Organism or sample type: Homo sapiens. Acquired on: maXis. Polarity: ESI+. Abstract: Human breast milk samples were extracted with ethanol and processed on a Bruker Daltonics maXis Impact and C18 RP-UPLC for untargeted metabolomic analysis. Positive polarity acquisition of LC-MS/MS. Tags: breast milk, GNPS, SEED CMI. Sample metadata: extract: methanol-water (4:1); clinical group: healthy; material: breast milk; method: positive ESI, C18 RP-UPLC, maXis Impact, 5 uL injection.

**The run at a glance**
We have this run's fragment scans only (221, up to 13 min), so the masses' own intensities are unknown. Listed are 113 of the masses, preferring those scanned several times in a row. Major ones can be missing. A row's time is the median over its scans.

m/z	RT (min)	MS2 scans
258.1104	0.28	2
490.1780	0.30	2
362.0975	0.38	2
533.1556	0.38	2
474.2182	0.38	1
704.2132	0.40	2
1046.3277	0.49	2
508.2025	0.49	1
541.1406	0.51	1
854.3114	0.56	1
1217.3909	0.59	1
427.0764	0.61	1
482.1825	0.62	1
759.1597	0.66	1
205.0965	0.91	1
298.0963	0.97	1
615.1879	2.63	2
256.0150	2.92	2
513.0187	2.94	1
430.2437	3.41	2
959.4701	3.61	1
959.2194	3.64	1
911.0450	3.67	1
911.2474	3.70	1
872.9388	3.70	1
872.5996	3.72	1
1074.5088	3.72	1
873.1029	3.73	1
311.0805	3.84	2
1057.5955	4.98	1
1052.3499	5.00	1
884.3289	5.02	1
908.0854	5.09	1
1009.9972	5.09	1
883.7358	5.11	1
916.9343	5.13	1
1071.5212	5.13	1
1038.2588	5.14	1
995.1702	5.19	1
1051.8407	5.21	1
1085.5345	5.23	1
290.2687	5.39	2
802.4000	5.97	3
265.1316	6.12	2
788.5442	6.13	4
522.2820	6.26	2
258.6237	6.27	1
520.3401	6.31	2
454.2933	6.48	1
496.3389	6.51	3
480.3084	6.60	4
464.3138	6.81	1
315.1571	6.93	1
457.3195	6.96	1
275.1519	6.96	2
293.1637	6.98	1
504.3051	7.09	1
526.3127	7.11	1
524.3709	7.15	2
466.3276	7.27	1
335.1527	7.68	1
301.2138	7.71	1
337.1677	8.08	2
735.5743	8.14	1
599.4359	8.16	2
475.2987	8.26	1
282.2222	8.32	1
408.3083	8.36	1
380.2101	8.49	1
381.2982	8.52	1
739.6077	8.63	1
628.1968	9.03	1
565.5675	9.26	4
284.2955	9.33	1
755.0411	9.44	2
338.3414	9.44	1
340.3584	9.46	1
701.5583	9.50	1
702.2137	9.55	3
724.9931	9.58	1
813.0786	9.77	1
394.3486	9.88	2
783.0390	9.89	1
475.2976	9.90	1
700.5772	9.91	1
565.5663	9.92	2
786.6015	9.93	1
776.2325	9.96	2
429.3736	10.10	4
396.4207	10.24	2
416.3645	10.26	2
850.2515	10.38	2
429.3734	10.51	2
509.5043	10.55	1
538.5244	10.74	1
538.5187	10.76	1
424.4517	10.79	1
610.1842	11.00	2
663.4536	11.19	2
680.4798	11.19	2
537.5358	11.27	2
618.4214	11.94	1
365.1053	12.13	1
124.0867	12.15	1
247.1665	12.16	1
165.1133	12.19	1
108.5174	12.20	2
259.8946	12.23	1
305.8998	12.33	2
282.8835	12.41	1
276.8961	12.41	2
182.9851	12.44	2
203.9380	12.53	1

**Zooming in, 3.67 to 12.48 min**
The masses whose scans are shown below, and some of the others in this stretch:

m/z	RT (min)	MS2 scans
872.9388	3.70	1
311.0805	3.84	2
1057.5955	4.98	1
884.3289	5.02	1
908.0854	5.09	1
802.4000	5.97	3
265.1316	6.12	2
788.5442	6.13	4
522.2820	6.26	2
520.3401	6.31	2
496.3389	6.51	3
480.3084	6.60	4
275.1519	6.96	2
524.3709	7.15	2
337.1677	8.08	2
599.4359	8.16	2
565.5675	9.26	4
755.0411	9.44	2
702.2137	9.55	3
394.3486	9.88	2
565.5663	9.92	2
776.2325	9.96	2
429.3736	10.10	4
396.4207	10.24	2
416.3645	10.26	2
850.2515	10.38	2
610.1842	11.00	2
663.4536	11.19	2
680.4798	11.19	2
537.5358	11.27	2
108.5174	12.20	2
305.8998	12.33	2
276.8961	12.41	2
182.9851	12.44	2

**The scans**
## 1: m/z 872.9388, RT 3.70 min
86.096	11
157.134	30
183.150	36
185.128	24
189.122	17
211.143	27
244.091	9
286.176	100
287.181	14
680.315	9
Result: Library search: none. No confident formula. By mass alone: 157.134 C8H17N2O+, 86.096 C5H12N+.

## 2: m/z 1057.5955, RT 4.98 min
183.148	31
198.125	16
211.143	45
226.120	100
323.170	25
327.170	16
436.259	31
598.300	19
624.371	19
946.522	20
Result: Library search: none. No confident formula.

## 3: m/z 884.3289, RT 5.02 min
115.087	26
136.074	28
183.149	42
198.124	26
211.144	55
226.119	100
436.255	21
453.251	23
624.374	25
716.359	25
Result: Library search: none. No confident formula. By mass alone: 115.087 C5H11N2O+.

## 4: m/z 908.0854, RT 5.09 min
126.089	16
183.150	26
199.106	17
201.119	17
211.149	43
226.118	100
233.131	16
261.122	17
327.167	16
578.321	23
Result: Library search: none. No confident formula.

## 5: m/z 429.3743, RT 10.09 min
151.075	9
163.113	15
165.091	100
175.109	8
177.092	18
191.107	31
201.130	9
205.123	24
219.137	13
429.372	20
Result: Composition C29H49O2+; not identified further. This scan alone may not settle the call.
Fragment ions:
- 429.372 = C29H49O2+ (precursor)
- 219.137 = C14H19O2+
- 165.091 = C10H13O2+
- 151.075 = C9H11O2+

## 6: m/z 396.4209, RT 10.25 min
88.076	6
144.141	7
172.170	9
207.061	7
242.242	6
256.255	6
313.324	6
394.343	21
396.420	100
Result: Ion formula probably C26H54NO+. This scan alone may not settle the call.

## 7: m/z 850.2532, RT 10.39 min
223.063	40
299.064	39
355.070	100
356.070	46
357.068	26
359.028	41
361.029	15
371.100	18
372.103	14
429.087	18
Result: Reads as siloxane background ion.

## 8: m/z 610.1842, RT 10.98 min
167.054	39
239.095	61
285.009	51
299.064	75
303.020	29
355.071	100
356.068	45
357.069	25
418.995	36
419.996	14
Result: Reads as siloxane background ion. This scan alone may not settle the call.

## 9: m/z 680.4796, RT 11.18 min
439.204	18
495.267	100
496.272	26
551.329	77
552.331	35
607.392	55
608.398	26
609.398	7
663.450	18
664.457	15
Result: Ion formula probably C42H67NO4P+. Likely class: Organic phosphoric acids and derivatives.
Fragment ions:
- 664.457 = C42H65O4P+•
- 663.450 = C42H64O4P+ loss of NH3
- 608.398 = C38H57O4P+•
- 607.392 = C38H56O4P+ loss of C4H11N
- 551.329 = C34H48O4P+
- 439.204 = C26H32O4P+

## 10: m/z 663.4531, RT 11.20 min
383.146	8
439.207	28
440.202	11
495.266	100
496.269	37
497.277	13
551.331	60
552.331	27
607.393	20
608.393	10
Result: C42H63O4P, seen as [M+H]+. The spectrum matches Tris(2,4-di-tert-butylphenyl)phosphate, CC(C)(C)c1ccc(OP(=O)(Oc2ccc(C(C)(C)C)cc2C(C)(C)C)Oc2ccc(C(C)(C)C)cc2C(C)(C)C)c(C(C)(C)C)c1 (MSI level 2). Stereochemistry is not determined. Class: Organic acids and derivatives > Organic phosphoric acids and derivatives.
Fragment ions:
- 495.266 = C30H40O4P+

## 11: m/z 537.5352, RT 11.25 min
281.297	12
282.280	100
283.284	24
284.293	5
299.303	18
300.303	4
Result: [M+H]+ of C34H68N2O2; a weak lead is N-[2-(hexadecanoylamino)ethyl]hexadecanamide, CCCCCCCCCCCCCCCC(=O)NCCNC(=O)CCCCCCCCCCCCCCC or something close to it. This scan alone may not settle the call.
Fragment ions:
- 284.293 = C18H38NO+
- 282.280 = C18H36NO+

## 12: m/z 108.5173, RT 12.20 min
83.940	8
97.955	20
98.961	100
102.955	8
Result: Reads as inorganic or metal-containing ion. This scan alone may not settle the call.

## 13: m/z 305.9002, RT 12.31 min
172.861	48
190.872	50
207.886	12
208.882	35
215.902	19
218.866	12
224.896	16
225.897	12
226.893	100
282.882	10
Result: Reads as inorganic or metal-containing ion.

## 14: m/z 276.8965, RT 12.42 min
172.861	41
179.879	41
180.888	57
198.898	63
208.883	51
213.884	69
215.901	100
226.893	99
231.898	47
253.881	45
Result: Reads as inorganic or metal-containing ion.

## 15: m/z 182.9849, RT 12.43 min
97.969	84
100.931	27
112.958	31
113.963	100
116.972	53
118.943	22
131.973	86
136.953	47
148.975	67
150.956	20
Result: Reads as inorganic or metal-containing ion.

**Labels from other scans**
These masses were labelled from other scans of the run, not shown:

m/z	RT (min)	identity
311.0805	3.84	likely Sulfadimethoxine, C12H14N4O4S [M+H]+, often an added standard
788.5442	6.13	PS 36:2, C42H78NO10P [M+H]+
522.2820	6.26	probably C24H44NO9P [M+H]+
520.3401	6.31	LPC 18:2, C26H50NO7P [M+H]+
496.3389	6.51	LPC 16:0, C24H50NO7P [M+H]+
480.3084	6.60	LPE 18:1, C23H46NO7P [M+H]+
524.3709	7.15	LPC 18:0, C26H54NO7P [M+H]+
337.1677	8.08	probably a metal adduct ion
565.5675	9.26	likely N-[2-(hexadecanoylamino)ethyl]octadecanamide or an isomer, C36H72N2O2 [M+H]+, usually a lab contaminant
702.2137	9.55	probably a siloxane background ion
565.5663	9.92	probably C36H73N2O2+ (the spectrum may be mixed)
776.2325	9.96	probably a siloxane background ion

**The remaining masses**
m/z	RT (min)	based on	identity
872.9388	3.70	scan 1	unknown
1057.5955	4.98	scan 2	unknown
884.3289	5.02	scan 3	unknown
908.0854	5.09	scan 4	unknown
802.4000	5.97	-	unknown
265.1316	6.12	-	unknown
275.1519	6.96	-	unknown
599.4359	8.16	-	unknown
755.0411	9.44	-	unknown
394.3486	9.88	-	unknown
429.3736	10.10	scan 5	probably C29H49O2+
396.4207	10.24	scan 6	tentatively C26H54NO+
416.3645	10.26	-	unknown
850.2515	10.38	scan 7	probably a siloxane background ion
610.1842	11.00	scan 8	probably a siloxane background ion
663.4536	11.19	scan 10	putatively Tris(2,4-di-tert-butylphenyl)phosphate, C42H63O4P [M+H]+, usually a lab contaminant
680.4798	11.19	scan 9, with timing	probably [M+NH4]+ of the molecule that gives 663.4536 (putatively Tris(2,4-di-tert-butylphenyl)phosphate), usually a lab contaminant
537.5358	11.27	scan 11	tentatively N-[2-(hexadecanoylamino)ethyl]hexadecanamide or an isomer, C34H68N2O2 [M+H]+, usually a lab contaminant
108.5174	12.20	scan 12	probably an inorganic or metal-containing ion
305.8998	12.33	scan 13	probably an inorganic or metal-containing ion
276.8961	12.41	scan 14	probably an inorganic or metal-containing ion
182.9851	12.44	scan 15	probably an inorganic or metal-containing ion

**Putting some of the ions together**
- At 11.19 min, 2 masses probably come from one molecule, putatively Tris(2,4-di-tert-butylphenyl)phosphate (C42H63O4P), usually a lab contaminant: 663.4536 [M+H]+ and 680.4798 [M+NH4]+.